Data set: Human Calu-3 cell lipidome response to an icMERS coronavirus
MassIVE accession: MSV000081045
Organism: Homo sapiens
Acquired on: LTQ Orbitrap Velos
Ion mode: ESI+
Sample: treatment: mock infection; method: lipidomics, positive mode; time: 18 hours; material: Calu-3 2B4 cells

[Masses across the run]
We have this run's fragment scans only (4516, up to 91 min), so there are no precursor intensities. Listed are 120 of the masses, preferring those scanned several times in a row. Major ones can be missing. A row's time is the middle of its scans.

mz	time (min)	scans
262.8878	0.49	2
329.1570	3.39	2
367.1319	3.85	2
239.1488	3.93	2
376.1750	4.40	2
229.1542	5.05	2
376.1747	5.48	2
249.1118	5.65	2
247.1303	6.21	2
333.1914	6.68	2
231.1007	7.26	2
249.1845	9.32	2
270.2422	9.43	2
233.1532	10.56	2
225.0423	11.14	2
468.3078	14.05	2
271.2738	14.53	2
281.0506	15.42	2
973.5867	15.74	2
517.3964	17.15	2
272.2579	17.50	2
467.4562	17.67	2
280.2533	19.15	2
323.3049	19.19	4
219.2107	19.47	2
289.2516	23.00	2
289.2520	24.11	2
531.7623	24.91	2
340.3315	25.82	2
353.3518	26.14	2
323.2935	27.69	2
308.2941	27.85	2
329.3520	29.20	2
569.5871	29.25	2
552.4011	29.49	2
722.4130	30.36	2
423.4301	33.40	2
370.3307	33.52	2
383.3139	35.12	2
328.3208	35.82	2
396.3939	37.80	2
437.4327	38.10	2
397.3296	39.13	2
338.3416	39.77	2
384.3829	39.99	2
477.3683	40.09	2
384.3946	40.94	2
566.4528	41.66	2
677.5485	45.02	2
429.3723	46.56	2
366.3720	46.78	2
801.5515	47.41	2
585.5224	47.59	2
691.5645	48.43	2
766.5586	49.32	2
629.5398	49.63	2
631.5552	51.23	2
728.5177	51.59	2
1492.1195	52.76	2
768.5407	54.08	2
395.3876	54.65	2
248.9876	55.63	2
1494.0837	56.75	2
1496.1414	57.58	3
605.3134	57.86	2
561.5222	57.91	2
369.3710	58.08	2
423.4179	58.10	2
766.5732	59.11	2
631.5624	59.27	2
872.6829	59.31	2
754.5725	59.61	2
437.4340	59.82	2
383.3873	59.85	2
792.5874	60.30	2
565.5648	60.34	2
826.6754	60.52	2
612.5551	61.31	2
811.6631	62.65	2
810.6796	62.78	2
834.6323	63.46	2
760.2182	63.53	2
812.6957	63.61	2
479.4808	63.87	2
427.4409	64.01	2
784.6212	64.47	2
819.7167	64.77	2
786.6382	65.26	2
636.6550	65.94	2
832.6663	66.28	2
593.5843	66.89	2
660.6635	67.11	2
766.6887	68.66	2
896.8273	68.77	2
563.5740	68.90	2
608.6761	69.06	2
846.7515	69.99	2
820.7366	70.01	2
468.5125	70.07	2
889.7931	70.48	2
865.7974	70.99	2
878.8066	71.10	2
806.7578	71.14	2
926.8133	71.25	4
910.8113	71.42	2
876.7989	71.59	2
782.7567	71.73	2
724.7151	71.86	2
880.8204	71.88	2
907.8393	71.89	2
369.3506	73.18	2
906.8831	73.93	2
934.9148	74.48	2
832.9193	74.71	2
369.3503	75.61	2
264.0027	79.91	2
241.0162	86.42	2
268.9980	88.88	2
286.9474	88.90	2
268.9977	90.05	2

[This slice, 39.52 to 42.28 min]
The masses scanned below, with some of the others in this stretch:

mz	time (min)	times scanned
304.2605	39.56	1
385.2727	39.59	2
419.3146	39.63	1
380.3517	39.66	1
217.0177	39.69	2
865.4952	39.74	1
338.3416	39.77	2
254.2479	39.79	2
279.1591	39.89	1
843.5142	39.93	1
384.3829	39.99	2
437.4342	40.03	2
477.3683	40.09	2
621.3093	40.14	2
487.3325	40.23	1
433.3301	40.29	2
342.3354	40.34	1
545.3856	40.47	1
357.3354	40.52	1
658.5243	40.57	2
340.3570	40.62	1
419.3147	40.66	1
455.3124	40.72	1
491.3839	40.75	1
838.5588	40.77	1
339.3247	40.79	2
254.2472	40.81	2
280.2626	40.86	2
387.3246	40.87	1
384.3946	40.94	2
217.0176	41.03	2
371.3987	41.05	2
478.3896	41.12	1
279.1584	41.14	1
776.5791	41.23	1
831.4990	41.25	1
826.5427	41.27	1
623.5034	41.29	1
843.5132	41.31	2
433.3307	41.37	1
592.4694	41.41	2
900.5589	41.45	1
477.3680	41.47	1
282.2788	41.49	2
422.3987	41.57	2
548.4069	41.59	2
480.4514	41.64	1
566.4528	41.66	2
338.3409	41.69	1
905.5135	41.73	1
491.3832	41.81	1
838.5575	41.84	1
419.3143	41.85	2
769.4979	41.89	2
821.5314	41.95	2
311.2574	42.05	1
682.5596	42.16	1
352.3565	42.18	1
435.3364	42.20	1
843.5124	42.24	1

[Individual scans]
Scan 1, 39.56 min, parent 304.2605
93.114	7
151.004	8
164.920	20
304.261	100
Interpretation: The ion is C18H35NNaO+. This ion alone may not settle the call.

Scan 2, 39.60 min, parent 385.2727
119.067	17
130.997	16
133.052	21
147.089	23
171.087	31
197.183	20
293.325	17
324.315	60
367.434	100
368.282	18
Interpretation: The ion is C25H37O3+. A better scan would help confirm this. Some main peaks are unassigned, so the spectrum may be mixed.

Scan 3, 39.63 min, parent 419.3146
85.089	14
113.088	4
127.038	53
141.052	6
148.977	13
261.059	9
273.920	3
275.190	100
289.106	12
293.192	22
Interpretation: Best ion formula, uncertain: C26H43O4+. A better scan would help confirm this. Some main peaks are unassigned, so the spectrum may be mixed.

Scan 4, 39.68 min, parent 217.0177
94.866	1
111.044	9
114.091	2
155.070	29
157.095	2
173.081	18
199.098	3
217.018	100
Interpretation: Low-mass fragments fit 111.044 C6H7O2+.

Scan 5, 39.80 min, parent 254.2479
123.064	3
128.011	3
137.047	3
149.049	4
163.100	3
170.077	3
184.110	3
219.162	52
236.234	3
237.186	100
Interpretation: The ion is C16H32NO+. A better scan would help confirm this. Some main peaks are unassigned, so the spectrum may be mixed.

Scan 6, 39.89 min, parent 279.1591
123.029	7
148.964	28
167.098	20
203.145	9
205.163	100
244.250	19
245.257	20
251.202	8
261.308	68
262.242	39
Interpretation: Best ion formula, uncertain: C16H23O4+. A better scan would help confirm this. Some main peaks are unassigned, so the spectrum may be mixed.

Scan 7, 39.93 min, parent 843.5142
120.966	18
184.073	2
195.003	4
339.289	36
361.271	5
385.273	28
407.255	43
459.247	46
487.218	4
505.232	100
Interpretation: Best ion formula, uncertain: C46H77NaO10P+.
Peaks: m/z 459.247 C21H41NaO7P+ | m/z 385.273 C25H37O3+ | m/z 361.271 C21H38NaO3+ | m/z 339.289 C21H39O3+

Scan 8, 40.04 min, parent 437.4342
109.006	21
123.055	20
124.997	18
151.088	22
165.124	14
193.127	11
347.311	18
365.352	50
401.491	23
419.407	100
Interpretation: The ion is C29H57O2+. A better scan would help confirm this. Some main peaks are unassigned, so the spectrum may be mixed.

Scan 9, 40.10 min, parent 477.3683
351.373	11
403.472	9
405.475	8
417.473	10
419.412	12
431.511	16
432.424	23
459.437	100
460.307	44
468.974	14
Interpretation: Best ion formula, uncertain: C28H49N2O4+. A better scan would help confirm this.

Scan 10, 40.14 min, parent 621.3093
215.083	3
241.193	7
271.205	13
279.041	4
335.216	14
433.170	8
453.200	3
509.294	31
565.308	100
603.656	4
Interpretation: The ion is C33H51O7P2+. A better scan would help confirm this.

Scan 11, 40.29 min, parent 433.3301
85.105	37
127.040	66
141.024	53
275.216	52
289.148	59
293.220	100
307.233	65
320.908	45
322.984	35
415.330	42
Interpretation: Best ion formula, uncertain: C27H45O4+. Some main peaks are unassigned, so the spectrum may be mixed.

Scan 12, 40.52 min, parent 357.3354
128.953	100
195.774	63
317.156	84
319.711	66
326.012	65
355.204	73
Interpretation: Best ion formula, uncertain: C22H45O3+. A better scan would help confirm this.

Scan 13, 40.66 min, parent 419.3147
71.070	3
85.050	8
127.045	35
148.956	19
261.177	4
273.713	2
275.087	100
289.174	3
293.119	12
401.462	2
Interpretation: The ion is C26H43O4+. A better scan would help confirm this. Some main peaks are unassigned, so the spectrum may be mixed.

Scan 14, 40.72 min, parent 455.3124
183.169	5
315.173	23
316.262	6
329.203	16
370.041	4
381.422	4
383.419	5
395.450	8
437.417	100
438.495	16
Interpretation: Best ion formula, uncertain: C27H44NaO4+. A better scan would help confirm this.

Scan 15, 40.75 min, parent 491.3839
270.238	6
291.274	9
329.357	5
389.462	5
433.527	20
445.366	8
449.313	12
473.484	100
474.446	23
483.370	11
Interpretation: Best ion formula, uncertain: C29H51N2O4+. A better scan would help confirm this.

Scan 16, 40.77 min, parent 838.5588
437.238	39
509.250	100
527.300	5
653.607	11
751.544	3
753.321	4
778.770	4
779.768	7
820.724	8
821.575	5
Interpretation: Best ion formula, uncertain: C46H81NO10P+.
Peaks: m/z 509.250 C23H42O10P+

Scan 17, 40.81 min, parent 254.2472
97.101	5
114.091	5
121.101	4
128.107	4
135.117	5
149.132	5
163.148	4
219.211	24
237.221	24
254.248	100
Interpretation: Tentatively the lipid FA 16:1 amide (C16H31NO, [M+H]+).
Peaks: m/z 254.248 C16H32NO+ precursor | m/z 237.221 C16H29O+ (loss of NH3) | m/z 219.211 C16H27+ (loss of H2O + NH3) | m/z 135.117 C10H15+ | m/z 128.107 C7H14NO+ (loss of C9H18) | m/z 121.101 C9H13+ | m/z 114.091 C6H12NO+ (loss of C10H20) | m/z 97.101 C7H13+ (loss of C9H19NO)

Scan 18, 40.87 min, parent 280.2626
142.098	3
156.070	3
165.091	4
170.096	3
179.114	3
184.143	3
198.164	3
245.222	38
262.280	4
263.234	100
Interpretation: Best ion formula, uncertain: C18H34NO+.

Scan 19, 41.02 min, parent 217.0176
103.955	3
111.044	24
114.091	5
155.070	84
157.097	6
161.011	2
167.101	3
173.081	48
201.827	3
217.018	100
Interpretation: No annotation.

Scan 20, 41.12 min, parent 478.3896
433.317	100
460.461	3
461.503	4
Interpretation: Formula candidates: C29H52NO4+ 0.25.

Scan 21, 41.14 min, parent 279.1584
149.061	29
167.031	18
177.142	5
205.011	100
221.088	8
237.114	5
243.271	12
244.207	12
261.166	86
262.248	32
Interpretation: The ion is C16H23O4+. A better scan would help confirm this. Some main peaks are unassigned, so the spectrum may be mixed.

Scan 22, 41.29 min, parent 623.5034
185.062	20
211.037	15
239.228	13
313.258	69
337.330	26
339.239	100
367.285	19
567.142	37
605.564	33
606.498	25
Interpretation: The ion is C41H67O4+. A better scan would help confirm this. Some main peaks are unassigned, so the spectrum may be mixed.

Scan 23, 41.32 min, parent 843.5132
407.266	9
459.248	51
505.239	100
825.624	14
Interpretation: Best ion formula, uncertain: C46H77NaO10P+. A better scan would help confirm this.

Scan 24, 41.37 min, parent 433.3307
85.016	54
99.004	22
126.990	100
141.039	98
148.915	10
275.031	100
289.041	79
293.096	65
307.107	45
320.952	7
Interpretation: Best ion formula, uncertain: C27H45O4+. This ion alone may not settle the call. Some main peaks are unassigned, so the spectrum may be mixed.

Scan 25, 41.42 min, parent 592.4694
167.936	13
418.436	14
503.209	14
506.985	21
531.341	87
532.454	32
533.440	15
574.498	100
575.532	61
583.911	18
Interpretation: The ion is C32H67NO6P+. A better scan would help confirm this.

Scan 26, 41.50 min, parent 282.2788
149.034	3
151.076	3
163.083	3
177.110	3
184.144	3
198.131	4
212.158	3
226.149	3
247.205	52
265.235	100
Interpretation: Best ion formula, uncertain: C18H36NO+. Some main peaks are unassigned, so the spectrum may be mixed.

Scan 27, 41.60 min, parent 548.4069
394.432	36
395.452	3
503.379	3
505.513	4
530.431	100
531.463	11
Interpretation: Best ion formula, uncertain: C29H59NO6P+. A better scan would help confirm this. Some main peaks are unassigned, so the spectrum may be mixed.

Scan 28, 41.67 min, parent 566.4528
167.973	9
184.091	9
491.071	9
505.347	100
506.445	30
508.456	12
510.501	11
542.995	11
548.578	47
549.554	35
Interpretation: The ion is C30H65NO6P+. A better scan would help confirm this.

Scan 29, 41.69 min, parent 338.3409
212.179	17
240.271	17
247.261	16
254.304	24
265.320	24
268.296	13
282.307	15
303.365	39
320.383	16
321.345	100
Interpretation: Best ion formula, uncertain: C22H44NO+. A better scan would help confirm this.

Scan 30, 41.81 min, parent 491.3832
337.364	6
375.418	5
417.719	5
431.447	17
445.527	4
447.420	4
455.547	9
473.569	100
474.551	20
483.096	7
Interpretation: Best ion formula, uncertain: C29H51N2O4+. A better scan would help confirm this.

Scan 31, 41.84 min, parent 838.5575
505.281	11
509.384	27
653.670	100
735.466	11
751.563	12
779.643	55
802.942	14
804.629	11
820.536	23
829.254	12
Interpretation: Best ion formula, uncertain: C46H81NO10P+. A better scan would help confirm this. Some main peaks are unassigned, so the spectrum may be mixed.

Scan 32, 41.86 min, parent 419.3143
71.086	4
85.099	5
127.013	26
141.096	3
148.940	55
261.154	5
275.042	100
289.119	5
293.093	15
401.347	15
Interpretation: The ion is C26H43O4+. A better scan would help confirm this. Some main peaks are unassigned, so the spectrum may be mixed.

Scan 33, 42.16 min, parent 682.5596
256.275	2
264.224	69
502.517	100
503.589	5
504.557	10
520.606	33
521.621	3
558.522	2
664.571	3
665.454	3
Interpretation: Reads as inorganic or metal-containing ion. A better scan would help confirm this.

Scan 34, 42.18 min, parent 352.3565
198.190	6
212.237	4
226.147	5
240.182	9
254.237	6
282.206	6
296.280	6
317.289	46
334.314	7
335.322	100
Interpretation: Best ion formula, uncertain: C23H46NO+. A better scan would help confirm this.

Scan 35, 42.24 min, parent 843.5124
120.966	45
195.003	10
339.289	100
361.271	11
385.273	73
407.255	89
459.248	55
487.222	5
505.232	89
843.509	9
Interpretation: Best ion formula, uncertain: C46H77NaO10P+.
Peaks: m/z 843.509 C46H77NaO10P+ precursor | m/z 459.248 C21H41NaO7P+ | m/z 385.273 C25H37O3+ | m/z 361.271 C21H38NaO3+ | m/z 339.289 C21H39O3+ | m/z 195.003 C3H9NaO6P+

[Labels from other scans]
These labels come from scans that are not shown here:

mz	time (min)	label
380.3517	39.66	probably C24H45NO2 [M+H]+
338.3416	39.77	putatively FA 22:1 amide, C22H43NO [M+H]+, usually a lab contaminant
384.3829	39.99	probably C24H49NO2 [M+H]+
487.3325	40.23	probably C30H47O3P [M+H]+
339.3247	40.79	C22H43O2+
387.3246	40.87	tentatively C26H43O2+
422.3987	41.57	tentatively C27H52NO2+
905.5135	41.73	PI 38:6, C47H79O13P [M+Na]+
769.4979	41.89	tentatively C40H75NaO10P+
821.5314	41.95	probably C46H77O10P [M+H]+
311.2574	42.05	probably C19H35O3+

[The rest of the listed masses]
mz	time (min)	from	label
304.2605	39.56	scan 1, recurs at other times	probably C18H35NNaO+ (perhaps background, or a peak's tail)
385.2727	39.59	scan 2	probably C25H37O3+ (the spectrum may be mixed)
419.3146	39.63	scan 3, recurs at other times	tentatively C26H43O4+ (the spectrum may be mixed) (perhaps background, or a peak's tail)
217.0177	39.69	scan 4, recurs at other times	no label (perhaps background, or a peak's tail)
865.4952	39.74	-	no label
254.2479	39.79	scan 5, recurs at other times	probably C16H32NO+ (the spectrum may be mixed) (perhaps background, or a peak's tail)
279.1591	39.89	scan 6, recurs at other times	tentatively C16H23O4+ (the spectrum may be mixed) (perhaps background, or a peak's tail)
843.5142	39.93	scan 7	tentatively C46H77NaO10P+
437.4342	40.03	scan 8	probably C29H57O2+ (the spectrum may be mixed)
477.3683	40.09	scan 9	tentatively C28H49N2O4+
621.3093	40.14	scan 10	probably C33H51O7P2+
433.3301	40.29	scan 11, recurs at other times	tentatively C27H45O4+ (the spectrum may be mixed) (perhaps background, or a peak's tail)
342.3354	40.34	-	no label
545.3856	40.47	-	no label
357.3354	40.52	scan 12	tentatively C22H45O3+
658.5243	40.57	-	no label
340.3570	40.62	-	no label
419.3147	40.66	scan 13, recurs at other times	probably C26H43O4+ (the spectrum may be mixed) (perhaps background, or a peak's tail)
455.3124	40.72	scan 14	tentatively C27H44NaO4+
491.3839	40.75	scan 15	tentatively C29H51N2O4+
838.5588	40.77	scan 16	tentatively C46H81NO10P+
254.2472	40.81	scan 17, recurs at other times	tentatively FA 16:1 amide, C16H31NO [M+H]+ (perhaps background, or a peak's tail)
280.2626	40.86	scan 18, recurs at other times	tentatively C18H34NO+ (perhaps background, or a peak's tail)
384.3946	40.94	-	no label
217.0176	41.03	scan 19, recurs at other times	no label (perhaps background, or a peak's tail)
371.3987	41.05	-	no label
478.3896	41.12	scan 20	no label
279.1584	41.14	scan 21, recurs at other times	probably C16H23O4+ (the spectrum may be mixed) (perhaps background, or a peak's tail)
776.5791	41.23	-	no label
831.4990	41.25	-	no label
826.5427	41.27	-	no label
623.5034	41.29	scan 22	probably C41H67O4+ (the spectrum may be mixed)
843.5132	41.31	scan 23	tentatively C46H77NaO10P+
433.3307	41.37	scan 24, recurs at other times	tentatively C27H45O4+ (the spectrum may be mixed) (perhaps background, or a peak's tail)
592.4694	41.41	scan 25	probably C32H67NO6P+
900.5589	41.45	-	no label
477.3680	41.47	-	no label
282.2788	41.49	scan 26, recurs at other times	tentatively C18H36NO+ (the spectrum may be mixed) (perhaps background, or a peak's tail)
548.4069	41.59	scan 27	tentatively C29H59NO6P+ (the spectrum may be mixed)
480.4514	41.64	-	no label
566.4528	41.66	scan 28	probably C30H65NO6P+
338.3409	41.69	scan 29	tentatively C22H44NO+
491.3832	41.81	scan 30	tentatively C29H51N2O4+
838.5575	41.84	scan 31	tentatively C46H81NO10P+ (the spectrum may be mixed)
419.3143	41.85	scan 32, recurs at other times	probably C26H43O4+ (the spectrum may be mixed) (perhaps background, or a peak's tail)
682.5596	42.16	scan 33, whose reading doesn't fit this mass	no label
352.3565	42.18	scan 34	tentatively C23H46NO+
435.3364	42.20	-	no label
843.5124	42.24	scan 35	tentatively C46H77NaO10P+